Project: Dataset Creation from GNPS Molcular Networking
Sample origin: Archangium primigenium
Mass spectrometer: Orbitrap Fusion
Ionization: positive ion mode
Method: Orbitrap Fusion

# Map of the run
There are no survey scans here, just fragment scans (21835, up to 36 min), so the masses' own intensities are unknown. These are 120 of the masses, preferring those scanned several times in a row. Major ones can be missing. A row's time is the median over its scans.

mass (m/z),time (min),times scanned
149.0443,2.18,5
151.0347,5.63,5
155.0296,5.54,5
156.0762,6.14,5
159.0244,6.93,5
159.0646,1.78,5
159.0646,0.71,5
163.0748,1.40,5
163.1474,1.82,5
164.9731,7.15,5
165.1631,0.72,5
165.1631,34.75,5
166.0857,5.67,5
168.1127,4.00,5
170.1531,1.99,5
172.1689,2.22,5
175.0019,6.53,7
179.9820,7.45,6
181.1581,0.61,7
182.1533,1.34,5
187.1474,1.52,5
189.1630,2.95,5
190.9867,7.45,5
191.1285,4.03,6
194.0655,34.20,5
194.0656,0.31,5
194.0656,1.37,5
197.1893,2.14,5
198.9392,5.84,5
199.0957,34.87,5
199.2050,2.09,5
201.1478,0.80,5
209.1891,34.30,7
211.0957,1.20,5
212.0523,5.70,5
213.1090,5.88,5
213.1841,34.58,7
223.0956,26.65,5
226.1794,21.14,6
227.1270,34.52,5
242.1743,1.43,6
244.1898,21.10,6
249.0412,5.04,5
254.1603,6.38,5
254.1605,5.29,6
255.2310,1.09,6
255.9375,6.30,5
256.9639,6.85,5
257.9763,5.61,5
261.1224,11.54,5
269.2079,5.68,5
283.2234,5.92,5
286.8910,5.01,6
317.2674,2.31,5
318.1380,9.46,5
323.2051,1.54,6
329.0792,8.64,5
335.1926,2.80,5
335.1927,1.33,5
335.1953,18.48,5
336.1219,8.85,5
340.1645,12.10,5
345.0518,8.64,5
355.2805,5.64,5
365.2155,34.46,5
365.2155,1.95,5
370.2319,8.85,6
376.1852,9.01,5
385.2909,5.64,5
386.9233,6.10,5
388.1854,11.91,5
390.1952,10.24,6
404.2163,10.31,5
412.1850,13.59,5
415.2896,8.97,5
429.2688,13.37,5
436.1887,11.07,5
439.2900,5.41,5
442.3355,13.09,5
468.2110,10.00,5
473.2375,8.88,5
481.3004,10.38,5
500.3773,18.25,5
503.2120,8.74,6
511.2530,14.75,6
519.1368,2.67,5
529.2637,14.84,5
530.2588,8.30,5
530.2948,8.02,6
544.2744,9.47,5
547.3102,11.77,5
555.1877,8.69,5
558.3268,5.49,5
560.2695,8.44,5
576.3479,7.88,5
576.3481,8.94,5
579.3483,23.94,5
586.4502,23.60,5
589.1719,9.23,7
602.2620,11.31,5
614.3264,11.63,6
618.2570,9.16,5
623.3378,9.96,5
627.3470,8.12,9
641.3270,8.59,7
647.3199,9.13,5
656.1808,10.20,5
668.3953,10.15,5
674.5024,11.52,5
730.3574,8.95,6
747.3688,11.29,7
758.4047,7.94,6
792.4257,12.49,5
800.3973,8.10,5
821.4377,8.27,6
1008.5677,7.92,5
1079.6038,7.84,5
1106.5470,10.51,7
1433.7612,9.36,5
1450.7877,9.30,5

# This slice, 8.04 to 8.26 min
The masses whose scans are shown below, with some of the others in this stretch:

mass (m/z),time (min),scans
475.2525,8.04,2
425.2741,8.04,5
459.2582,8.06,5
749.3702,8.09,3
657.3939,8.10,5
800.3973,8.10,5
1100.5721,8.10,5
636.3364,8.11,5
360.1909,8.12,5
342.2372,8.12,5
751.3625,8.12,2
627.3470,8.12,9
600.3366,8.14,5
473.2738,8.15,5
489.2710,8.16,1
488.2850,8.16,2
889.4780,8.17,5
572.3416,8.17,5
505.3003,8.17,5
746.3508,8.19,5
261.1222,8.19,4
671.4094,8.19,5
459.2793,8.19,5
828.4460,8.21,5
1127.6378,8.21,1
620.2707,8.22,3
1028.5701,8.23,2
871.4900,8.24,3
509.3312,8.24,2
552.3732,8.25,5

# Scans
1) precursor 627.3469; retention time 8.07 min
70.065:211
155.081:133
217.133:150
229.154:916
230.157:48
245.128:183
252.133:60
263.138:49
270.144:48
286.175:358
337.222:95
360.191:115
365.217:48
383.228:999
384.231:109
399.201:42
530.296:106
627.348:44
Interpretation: Likely Isoleucine, L-prolyl-phenylalanyl-prolylglycyl-prolyl-, CCC(C)C(NC(=O)C1CCCN1C(=O)CNC(=O)C1CCCN1C(=O)C(Cc1ccccc1)NC(=O)C1CCCN1)C(=O)O or a close isomer (C32H46N6O7, [M+H]+). (p = 0.71).
Fragment ions: 70.065 C4H8N+ | 155.081 C7H11N2O2+ | 217.133 C13H17N2O+ | 229.154 C11H21N2O3+ | 245.128 C14H17N2O2+ | 252.133 C12H18N3O3+ | 263.138 C14H19N2O3+ | 270.144 C12H20N3O4+ | 286.175 C13H24N3O4+ | 337.222 C17H29N4O3+ | 360.191 C19H26N3O4+ | 365.217 C18H29N4O4+ | 383.228 C18H31N4O5+ | 399.201 C21H27N4O4+ | 530.296 C27H40N5O6+ (loss of C5H7NO) | 627.348 C32H47N6O7+ (precursor)

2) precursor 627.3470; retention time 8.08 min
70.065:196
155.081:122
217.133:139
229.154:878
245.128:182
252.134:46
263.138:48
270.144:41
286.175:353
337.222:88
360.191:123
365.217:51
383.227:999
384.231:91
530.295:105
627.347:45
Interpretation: Likely Isoleucine, L-prolyl-phenylalanyl-prolylglycyl-prolyl-, CCC(C)C(NC(=O)C1CCCN1C(=O)CNC(=O)C1CCCN1C(=O)C(Cc1ccccc1)NC(=O)C1CCCN1)C(=O)O or a close isomer (C32H46N6O7, [M+H]+). (p = 0.71).
Fragment ions: 70.065 C4H8N+ | 155.081 C7H11N2O2+ | 217.133 C13H17N2O+ | 229.154 C11H21N2O3+ | 245.128 C14H17N2O2+ | 252.134 C12H18N3O3+ | 263.138 C14H19N2O3+ | 270.144 C12H20N3O4+ | 286.175 C13H24N3O4+ | 337.222 C17H29N4O3+ | 360.191 C19H26N3O4+ | 365.217 C18H29N4O4+ | 383.227 C18H31N4O5+ | 530.295 C27H40N5O6+ (loss of C5H7NO) | 627.347 C32H47N6O7+ (precursor)

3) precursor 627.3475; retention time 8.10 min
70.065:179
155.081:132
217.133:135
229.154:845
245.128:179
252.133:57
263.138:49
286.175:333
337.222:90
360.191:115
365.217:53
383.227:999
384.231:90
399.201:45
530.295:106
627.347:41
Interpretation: Likely Isoleucine, L-prolyl-phenylalanyl-prolylglycyl-prolyl-, CCC(C)C(NC(=O)C1CCCN1C(=O)CNC(=O)C1CCCN1C(=O)C(Cc1ccccc1)NC(=O)C1CCCN1)C(=O)O or a close isomer (C32H46N6O7, [M+H]+). (p = 0.71).
Fragment ions: 70.065 C4H8N+ | 155.081 C7H11N2O2+ | 217.133 C13H17N2O+ | 229.154 C11H21N2O3+ | 245.128 C14H17N2O2+ | 252.133 C12H18N3O3+ | 263.138 C14H19N2O3+ | 286.175 C13H24N3O4+ | 337.222 C17H29N4O3+ | 360.191 C19H26N3O4+ | 365.217 C18H29N4O4+ | 383.227 C18H31N4O5+ | 399.201 C21H27N4O4+ | 530.295 C27H40N5O6+ (loss of C5H7NO) | 627.347 C32H47N6O7+ (precursor)

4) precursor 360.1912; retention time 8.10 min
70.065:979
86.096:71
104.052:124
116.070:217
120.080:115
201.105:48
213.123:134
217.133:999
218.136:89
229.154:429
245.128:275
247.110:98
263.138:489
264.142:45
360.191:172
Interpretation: Likely formula C16H29N3O4S ([M+H]+, ion C16H30N3O4S+). (p = 0.76).
Fragment ions: 70.065 C4H8N+ | 86.096 C5H12N+ | 104.052 C4H10NS+ | 116.070 C5H10NO2+ | 120.080 C8H10N+ | 201.105 C9H17N2OS+ (loss of C7H13NO3) | 213.123 C10H17N2O3+ (loss of C6H13NOS) | 217.133 C13H17N2O+ | 229.154 C11H21N2O3+ (loss of C5H9NOS) | 245.128 C14H17N2O2+ | 247.110 C10H19N2O3S+ (loss of C6H11NO) | 263.138 C14H19N2O3+ | 360.191 C16H30N3O4S+ (precursor)
Candidates for C16H29N3O4S [M+H]+, with the chance of each: Met-Pro-Ile, CCC(C)C(NC(=O)C1CCCN1C(=O)C(N)CCSC)C(=O)O (15%) | Met-Pro-Leu, CSCCC(N)C(=O)N1CCCC1C(=O)NC(CC(C)C)C(=O)O (8%) | Met-Ile-Pro, CCC(C)C(NC(=O)C(N)CCSC)C(=O)N1CCCC1C(=O)O (7%) | Met-Leu-Pro, CSCCC(N)C(=O)NC(CC(C)C)C(=O)N1CCCC1C(=O)O (3%) | something else (67%)

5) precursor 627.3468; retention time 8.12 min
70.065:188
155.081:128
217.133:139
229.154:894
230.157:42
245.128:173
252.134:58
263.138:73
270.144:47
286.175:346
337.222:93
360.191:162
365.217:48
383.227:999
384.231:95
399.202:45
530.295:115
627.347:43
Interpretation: Likely Isoleucine, L-prolyl-phenylalanyl-prolylglycyl-prolyl-, CCC(C)C(NC(=O)C1CCCN1C(=O)CNC(=O)C1CCCN1C(=O)C(Cc1ccccc1)NC(=O)C1CCCN1)C(=O)O or a close isomer (C32H46N6O7, [M+H]+). (p = 0.70). Class: Polypeptides.
Fragment ions: 70.065 C4H8N+ | 155.081 C7H11N2O2+ | 217.133 C13H17N2O+ | 229.154 C11H21N2O3+ | 245.128 C14H17N2O2+ | 252.134 C12H18N3O3+ | 263.138 C14H19N2O3+ | 270.144 C12H20N3O4+ | 286.175 C13H24N3O4+ | 337.222 C17H29N4O3+ | 360.191 C19H26N3O4+ | 365.217 C18H29N4O4+ | 383.227 C18H31N4O5+ | 399.202 C21H27N4O4+ | 530.295 C27H40N5O6+ (loss of C5H7NO) | 627.347 C32H47N6O7+ (precursor)

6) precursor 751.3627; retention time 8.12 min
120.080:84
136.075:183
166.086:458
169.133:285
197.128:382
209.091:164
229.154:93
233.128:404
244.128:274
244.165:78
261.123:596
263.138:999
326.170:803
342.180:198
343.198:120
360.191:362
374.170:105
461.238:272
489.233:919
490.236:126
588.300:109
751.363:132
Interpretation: Likely CC(C)C(NC(=O)C1CCCN1C(=O)C(N)Cc1ccc(O)cc1)C(=O)NC(CCC(=O)O)C(=O)N1CCCC1C(=O)NC(Cc1ccccc1)C(=O)O or a close isomer (C38H50N6O10, [M+H]+). (p = 0.78).
Fragment ions: 120.080 C8H10N+ | 136.075 C8H10NO+ | 166.086 C9H12NO2+ | 169.133 C9H17N2O+ | 197.128 C10H17N2O2+ | 209.091 C10H13N2O3+ | 229.154 C11H21N2O3+ | 233.128 C13H17N2O2+ | 244.128 C10H18N3O4+ | 244.165 C11H22N3O3+ | 261.123 C14H17N2O3+ | 263.138 C14H19N2O3+ | 326.170 C15H24N3O5+ | 342.180 C19H24N3O3+ | 343.198 C17H29NO6+• | 360.191 C19H26N3O4+ | 374.170 C19H24N3O5+ | 461.238 C23H33N4O6+ | 489.233 C24H33N4O7+ | 588.300 C29H42N5O8+ (loss of C9H9NO2) | 751.363 C38H51N6O10+ (precursor)

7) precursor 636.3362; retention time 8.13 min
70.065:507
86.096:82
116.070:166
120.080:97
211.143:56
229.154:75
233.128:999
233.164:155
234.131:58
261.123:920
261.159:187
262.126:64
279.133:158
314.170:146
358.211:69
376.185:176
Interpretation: Likely formula C34H45N5O7 ([M+H]+, ion C34H46N5O7+). (p = 0.98).
Fragment ions: 70.065 C4H8N+ | 86.096 C5H12N+ | 116.070 C5H10NO2+ | 120.080 C8H10N+ | 211.143 C11H19N2O2+ | 229.154 C11H21N2O3+ | 233.128 C13H17N2O2+ | 233.164 C14H21N2O+ | 261.123 C14H17N2O3+ | 261.159 C15H21N2O2+ | 279.133 C14H19N2O4+ | 314.170 C14H24N3O5+ | 358.211 C20H28N3O3+ | 376.185 C19H26N3O5+
Candidates for C34H45N5O7 [M+H]+, with the chance of each: CCC(C)C(NC(=O)C(N)Cc1ccccc1)C(=O)N1CCCC1C(=O)NC(Cc1ccc(O)cc1)C(=O)N1CCCC1C(=O)O (in silico) (7%) | CC(C)CC(NC(=O)C(N)Cc1ccccc1)C(=O)N1CCCC1C(=O)NC(Cc1ccc(O)cc1)C(=O)N1CCCC1C(=O)O (in silico) (3%) | something else (90%)

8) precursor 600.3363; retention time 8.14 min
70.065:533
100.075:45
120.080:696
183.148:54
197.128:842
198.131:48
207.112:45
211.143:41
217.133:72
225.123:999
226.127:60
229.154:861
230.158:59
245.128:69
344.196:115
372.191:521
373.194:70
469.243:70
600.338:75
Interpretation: Likely formula C31H45N5O7 ([M+H]+, ion C31H46N5O7+). (p = 0.99).
Fragment ions: 70.065 C4H8N+ | 100.075 C5H10NO+ | 120.080 C8H10N+ | 183.148 C10H19N2O+ | 197.128 C10H17N2O2+ | 207.112 C11H15N2O2+ | 211.143 C11H19N2O2+ | 217.133 C13H17N2O+ | 225.123 C11H17N2O3+ | 229.154 C11H21N2O3+ | 245.128 C14H17N2O2+ | 344.196 C19H26N3O3+ | 372.191 C20H26N3O4+ | 469.243 C25H33N4O5+ (loss of C6H13NO2) | 600.338 C31H46N5O7+ (precursor)

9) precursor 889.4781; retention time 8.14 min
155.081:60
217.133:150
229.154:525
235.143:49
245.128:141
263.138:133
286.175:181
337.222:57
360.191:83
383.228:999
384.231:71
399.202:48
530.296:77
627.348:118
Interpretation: Tentatively CCC(C)C(NC(=O)C1CCCN1C(=O)CNC(=O)C1CCCN1C(=O)C(Cc1ccccc1)NC(=O)C1CCCN1C(=O)C(Cc1ccc(O)cc1)NC(=O)C(N)C(C)C)C(=O)O or a related isomer (C46H64N8O10, [M+H]+). (p = 0.51).
Fragment ions: 155.081 C7H11N2O2+ | 217.133 C13H17N2O+ | 229.154 C11H21N2O3+ | 235.143 C13H19N2O2+ | 245.128 C14H17N2O2+ | 263.138 C14H19N2O3+ | 286.175 C13H24N3O4+ | 337.222 C17H29N4O3+ | 530.296 C27H40N5O6+ | 627.348 C32H47N6O7+
Candidates for C46H64N8O10 [M+H]+, with the chance of each: CCC(C)C(NC(=O)C1CCCN1C(=O)CNC(=O)C1CCCN1C(=O)C(Cc1ccccc1)NC(=O)C1CCCN1C(=O)C(Cc1ccc(O)cc1)NC(=O)C(N)C(C)C)C(=O)O (30%) | something else (70%)

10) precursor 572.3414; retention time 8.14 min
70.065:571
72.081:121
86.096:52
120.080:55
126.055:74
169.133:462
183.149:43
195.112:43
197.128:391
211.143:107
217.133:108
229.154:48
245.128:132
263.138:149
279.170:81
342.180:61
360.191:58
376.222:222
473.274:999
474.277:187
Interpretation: Tentatively CC(C)CC(NC(=O)C(Cc1ccccc1)NC(=O)C1CCCN1C(=O)C1CCCN1C(=O)C(N)C(C)C)C(=O)O or a related isomer (C30H45N5O6, [M+H]+). (p = 0.60).
Fragment ions: 70.065 C4H8N+ | 72.081 C4H10N+ | 86.096 C5H12N+ | 120.080 C8H10N+ | 126.055 C6H8NO2+ | 169.133 C9H17N2O+ | 183.149 C10H19N2O+ | 195.112 C10H15N2O2+ | 197.128 C10H17N2O2+ | 211.143 C11H19N2O2+ | 217.133 C13H17N2O+ | 229.154 C11H21N2O3+ | 245.128 C14H17N2O2+ | 263.138 C14H19N2O3+ | 279.170 C15H23N2O3+ | 342.180 C19H24N3O3+ | 360.191 C19H26N3O4+ | 376.222 C20H30N3O4+ (loss of C10H16N2O2) | 473.274 C25H37N4O5+ (loss of C5H9NO)

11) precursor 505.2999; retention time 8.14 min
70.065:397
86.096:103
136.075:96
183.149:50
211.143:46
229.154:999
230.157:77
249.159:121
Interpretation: Tentatively CCC(C)C(NC(=O)C1CCCN1C(=O)C(NC(=O)C(N)Cc1ccc(O)cc1)C(C)CC)C(=O)O or a related isomer (C26H40N4O6, [M+H]+). (p = 0.53).
Fragment ions: 70.065 C4H8N+ | 86.096 C5H12N+ | 136.075 C8H10NO+ | 183.149 C10H19N2O+ | 211.143 C11H19N2O2+ | 229.154 C11H21N2O3+ | 249.159 C14H21N2O2+

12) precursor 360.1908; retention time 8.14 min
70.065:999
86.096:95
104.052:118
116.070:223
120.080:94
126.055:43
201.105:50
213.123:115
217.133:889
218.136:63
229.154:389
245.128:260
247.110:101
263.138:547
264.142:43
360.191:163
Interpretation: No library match. Candidate ion formulas, none certain: C19H26N3O4+ 0.80. If right, neutral C19H25N3O4, [M+H]+. If C19H26N3O4+: fragment formulas: 263.138 C14H19N2O3+, 247.110 C18H15O+, 245.128 C14H17N2O2+, 229.154 C11H21N2O3+, 217.133 C13H17N2O+, 213.123 C10H17N2O3+, 126.055 C6H8NO2+, 120.080 C8H10N+, 116.070 C5H10NO2+, 86.096 C5H12N+, 70.065 C4H8N+.

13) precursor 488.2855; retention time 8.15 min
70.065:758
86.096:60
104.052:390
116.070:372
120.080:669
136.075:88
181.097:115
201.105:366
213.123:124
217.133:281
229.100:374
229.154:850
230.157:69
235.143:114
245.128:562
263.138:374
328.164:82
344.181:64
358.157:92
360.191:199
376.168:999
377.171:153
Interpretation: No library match. No confident formula. By mass alone: 136.075 C8H10NO+, 120.080 C8H10N+, 116.070 C5H10NO2+, 86.096 C5H12N+, 70.065 C4H8N+. Commonly read as 120.080 (phenylalanine immonium), 70.065 (proline immonium), though other structures fit.

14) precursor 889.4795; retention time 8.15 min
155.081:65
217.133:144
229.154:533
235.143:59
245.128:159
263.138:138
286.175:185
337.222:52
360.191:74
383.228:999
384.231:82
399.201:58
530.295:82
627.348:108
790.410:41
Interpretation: Tentatively CCC(C)C(NC(=O)C1CCCN1C(=O)CNC(=O)C1CCCN1C(=O)C(Cc1ccccc1)NC(=O)C1CCCN1C(=O)C(Cc1ccc(O)cc1)NC(=O)C(N)C(C)C)C(=O)O or a related isomer (C46H64N8O10, [M+H]+). (p = 0.51).
Fragment ions: 155.081 C7H11N2O2+ | 217.133 C13H17N2O+ | 229.154 C11H21N2O3+ | 235.143 C13H19N2O2+ | 245.128 C14H17N2O2+ | 263.138 C14H19N2O3+ | 286.175 C13H24N3O4+ | 337.222 C17H29N4O3+ | 627.348 C32H47N6O7+ | 790.410 C41H56N7O9+ (loss of C5H9NO)
Candidates for C46H64N8O10 [M+H]+, with the chance of each: CCC(C)C(NC(=O)C1CCCN1C(=O)CNC(=O)C1CCCN1C(=O)C(Cc1ccccc1)NC(=O)C1CCCN1C(=O)C(Cc1ccc(O)cc1)NC(=O)C(N)C(C)C)C(=O)O (30%) | something else (70%)

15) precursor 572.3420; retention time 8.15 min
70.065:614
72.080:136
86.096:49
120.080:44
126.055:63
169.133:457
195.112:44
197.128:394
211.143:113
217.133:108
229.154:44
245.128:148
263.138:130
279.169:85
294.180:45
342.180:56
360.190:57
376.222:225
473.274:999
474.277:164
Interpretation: Tentatively CC(C)CC(NC(=O)C(Cc1ccccc1)NC(=O)C1CCCN1C(=O)C1CCCN1C(=O)C(N)C(C)C)C(=O)O or a related isomer (C30H45N5O6, [M+H]+). (p = 0.60).
Fragment ions: 70.065 C4H8N+ | 72.080 C4H10N+ | 86.096 C5H12N+ | 120.080 C8H10N+ | 126.055 C6H8NO2+ | 169.133 C9H17N2O+ | 195.112 C10H15N2O2+ | 197.128 C10H17N2O2+ | 211.143 C11H19N2O2+ | 217.133 C13H17N2O+ | 229.154 C11H21N2O3+ | 245.128 C14H17N2O2+ | 263.138 C14H19N2O3+ | 279.169 C15H23N2O3+ | 294.180 C15H24N3O3+ | 342.180 C19H24N3O3+ | 360.190 C19H26N3O4+ | 376.222 C20H30N3O4+ (loss of C10H16N2O2) | 473.274 C25H37N4O5+ (loss of C5H9NO)

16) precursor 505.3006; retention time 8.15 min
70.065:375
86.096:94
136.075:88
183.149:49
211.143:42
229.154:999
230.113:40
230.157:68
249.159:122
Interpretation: Tentatively CCC(C)C(NC(=O)C1CCCN1C(=O)C(NC(=O)C(N)Cc1ccc(O)cc1)C(C)CC)C(=O)O or a related isomer (C26H40N4O6, [M+H]+). (p = 0.53).
Fragment ions: 70.065 C4H8N+ | 86.096 C5H12N+ | 136.075 C8H10NO+ | 183.149 C10H19N2O+ | 211.143 C11H19N2O2+ | 229.154 C11H21N2O3+ | 230.113 C9H16N3O4+ | 249.159 C14H21N2O2+

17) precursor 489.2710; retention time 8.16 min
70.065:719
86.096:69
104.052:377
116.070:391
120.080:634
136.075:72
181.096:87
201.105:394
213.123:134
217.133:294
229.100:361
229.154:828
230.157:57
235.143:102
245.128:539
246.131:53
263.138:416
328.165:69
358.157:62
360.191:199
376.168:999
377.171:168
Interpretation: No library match. No confident formula. By mass alone: 136.075 C8H10NO+, 120.080 C8H10N+, 116.070 C5H10NO2+, 86.096 C5H12N+, 70.065 C4H8N+. Commonly read as 120.080 (phenylalanine immonium), 70.065 (proline immonium), though other structures fit.

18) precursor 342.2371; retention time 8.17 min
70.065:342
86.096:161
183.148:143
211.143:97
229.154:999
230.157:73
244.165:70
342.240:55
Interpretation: Putatively diprotin A (C17H31N3O4, [M+H]+): C1CCC(C(=O)NC(C(=O)O)C(C)CC)N1C(=O)C(N)C(C)CC Stereochemistry is not determined.
Fragment ions: 70.065 C4H8N+ | 86.096 C5H12N+ | 183.148 C10H19N2O+ (loss of C7H13NO3) | 211.143 C11H19N2O2+ (loss of C6H13NO2) | 229.154 C11H21N2O3+ (loss of C6H11NO) | 342.240 C17H32N3O4+ (precursor)

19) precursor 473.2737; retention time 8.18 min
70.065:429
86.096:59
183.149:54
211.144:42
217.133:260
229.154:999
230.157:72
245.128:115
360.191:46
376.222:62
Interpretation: Likely formula C25H36N4O5 ([M+H]+, ion C25H37N4O5+). (p = 0.93).
Fragment ions: 70.065 C4H8N+ | 86.096 C5H12N+ | 183.149 C10H19N2O+ | 211.144 C11H19N2O2+ | 217.133 C13H17N2O+ | 229.154 C11H21N2O3+ | 245.128 C14H17N2O2+ | 360.191 C19H26N3O4+ (loss of C6H11NO) | 376.222 C20H30N3O4+ (loss of C5H7NO)
Candidates for C25H36N4O5 [M+H]+, with the chance of each: CCC(C)C(NC(=O)C1CCCN1C(=O)C(Cc1ccccc1)NC(=O)C1CCCN1)C(=O)O (in silico) (16%) | CC(C)CC(NC(=O)C1CCCN1C(=O)C(Cc1ccccc1)NC(=O)C1CCCN1)C(=O)O (in silico) (5%) | something else (79%)

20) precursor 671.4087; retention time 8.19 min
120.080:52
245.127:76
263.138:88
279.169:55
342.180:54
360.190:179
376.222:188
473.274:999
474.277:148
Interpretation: Tentatively CC(C)CC(NC(=O)C(Cc1ccccc1)NC(=O)C1CCCN1C(=O)C1CCCN1C(=O)C(NC(=O)C(N)C(C)C)C(C)C)C(=O)O or a related isomer (C35H54N6O7, [M+H]+). (p = 0.58). Class: Polypeptides.
Fragment ions: 120.080 C8H10N+ | 245.127 C14H17N2O2+ | 263.138 C14H19N2O3+ | 279.169 C15H23N2O3+ | 342.180 C19H24N3O3+ | 360.190 C19H26N3O4+ | 376.222 C20H30N3O4+ | 473.274 C25H37N4O5+ (loss of C10H18N2O2)

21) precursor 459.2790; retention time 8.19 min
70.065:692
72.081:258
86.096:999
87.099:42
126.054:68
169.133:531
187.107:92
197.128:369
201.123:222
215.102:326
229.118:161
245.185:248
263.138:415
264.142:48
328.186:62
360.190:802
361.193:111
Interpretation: Likely formula C21H38N4O7 ([M+H]+, ion C21H39N4O7+). (p = 0.84).
Fragment ions: 70.065 C4H8N+ | 72.081 C4H10N+ | 86.096 C5H12N+ | 126.054 C6H8NO2+ | 169.133 C9H17N2O+ | 187.107 C8H15N2O3+ | 197.128 C10H17N2O2+ | 201.123 C9H17N2O3+ | 215.102 C9H15N2O4+ | 229.118 C10H17N2O4+ | 245.185 C12H25N2O3+ | 328.186 C15H26N3O5+ (loss of C6H13NO2) | 360.190 C19H26N3O4+

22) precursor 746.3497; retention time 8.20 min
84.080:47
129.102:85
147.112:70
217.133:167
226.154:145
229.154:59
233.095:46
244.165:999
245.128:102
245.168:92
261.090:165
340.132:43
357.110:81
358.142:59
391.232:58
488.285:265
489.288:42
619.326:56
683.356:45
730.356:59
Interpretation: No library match. No confident formula. By mass alone: 147.112 C6H15N2O2+, 129.102 C6H13N2O+.

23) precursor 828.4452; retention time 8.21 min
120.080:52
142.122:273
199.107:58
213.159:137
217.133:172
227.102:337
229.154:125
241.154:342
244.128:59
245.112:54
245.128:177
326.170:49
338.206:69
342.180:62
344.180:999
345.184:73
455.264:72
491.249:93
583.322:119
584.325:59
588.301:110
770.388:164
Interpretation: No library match. No confident formula. By mass alone: 142.122 C8H16NO+, 120.080 C8H10N+.

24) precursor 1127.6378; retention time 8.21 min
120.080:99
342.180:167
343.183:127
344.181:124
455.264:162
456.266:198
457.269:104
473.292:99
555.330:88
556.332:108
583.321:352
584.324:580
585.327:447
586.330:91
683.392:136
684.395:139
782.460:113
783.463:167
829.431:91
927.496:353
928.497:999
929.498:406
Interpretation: Best ion formula, uncertain: C52H88N12NaO14+. Another ion of the same compound would help confirm this. (p = 0.70).
Fragment ions: 120.080 C8H10N+ | 342.180 C19H24N3O3+

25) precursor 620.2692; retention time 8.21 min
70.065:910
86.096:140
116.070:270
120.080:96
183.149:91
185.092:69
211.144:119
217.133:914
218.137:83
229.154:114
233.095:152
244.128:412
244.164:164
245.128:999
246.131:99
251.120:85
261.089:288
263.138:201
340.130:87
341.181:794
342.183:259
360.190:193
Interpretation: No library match. No confident formula. By mass alone: 120.080 C8H10N+, 116.070 C5H10NO2+, 86.096 C5H12N+, 70.065 C4H8N+. Commonly read as 70.065 (proline immonium), though other structures fit.

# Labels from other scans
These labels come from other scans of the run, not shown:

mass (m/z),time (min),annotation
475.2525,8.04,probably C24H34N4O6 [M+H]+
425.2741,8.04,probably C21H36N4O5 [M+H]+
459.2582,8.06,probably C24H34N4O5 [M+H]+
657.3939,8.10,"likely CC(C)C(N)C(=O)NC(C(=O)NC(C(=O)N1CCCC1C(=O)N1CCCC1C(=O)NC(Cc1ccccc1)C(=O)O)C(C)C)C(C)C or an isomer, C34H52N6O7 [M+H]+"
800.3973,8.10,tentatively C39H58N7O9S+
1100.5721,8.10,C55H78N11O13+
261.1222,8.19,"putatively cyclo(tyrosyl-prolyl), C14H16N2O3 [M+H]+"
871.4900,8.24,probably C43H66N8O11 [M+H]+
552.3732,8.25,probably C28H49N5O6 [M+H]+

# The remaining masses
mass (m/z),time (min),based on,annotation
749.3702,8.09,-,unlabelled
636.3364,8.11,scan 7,probably C34H45N5O7 [M+H]+
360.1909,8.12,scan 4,probably C16H29N3O4S [M+H]+
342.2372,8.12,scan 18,"putatively diprotin A or an isomer, C17H31N3O4 [M+H]+"
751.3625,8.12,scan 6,"likely CC(C)C(NC(=O)C1CCCN1C(=O)C(N)Cc1ccc(O)cc1)C(=O)NC(CCC(=O)O)C(=O)N1CCCC1C(=O)NC(Cc1ccccc1)C(=O)O or an isomer, C38H50N6O10 [M+H]+"
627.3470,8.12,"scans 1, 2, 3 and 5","likely Isoleucine, L-prolyl-phenylalanyl-prolylglycyl-prolyl- or an isomer, C32H46N6O7 [M+H]+"
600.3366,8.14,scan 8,probably C31H45N5O7 [M+H]+
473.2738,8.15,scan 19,probably C25H36N4O5 [M+H]+
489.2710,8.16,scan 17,unlabelled
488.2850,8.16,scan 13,unlabelled
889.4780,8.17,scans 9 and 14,"tentatively CCC(C)C(NC(=O)C1CCCN1C(=O)CNC(=O)C1CCCN1C(=O)C(Cc1ccccc1)NC(=O)C1CCCN1C(=O)C(Cc1ccc(O)cc1)NC(=O)C(N)C(C)C)C(=O)O or an isomer, C46H64N8O10 [M+H]+"
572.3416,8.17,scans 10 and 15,"tentatively CC(C)CC(NC(=O)C(Cc1ccccc1)NC(=O)C1CCCN1C(=O)C1CCCN1C(=O)C(N)C(C)C)C(=O)O or an isomer, C30H45N5O6 [M+H]+"
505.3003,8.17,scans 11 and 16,"tentatively CCC(C)C(NC(=O)C1CCCN1C(=O)C(NC(=O)C(N)Cc1ccc(O)cc1)C(C)CC)C(=O)O or an isomer, C26H40N4O6 [M+H]+"
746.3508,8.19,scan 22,unlabelled
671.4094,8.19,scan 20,"tentatively CC(C)CC(NC(=O)C(Cc1ccccc1)NC(=O)C1CCCN1C(=O)C1CCCN1C(=O)C(NC(=O)C(N)C(C)C)C(C)C)C(=O)O or an isomer, C35H54N6O7 [M+H]+"
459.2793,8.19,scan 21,probably C21H38N4O7 [M+H]+
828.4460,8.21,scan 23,unlabelled
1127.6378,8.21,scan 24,tentatively C52H88N12NaO14+
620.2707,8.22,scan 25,unlabelled
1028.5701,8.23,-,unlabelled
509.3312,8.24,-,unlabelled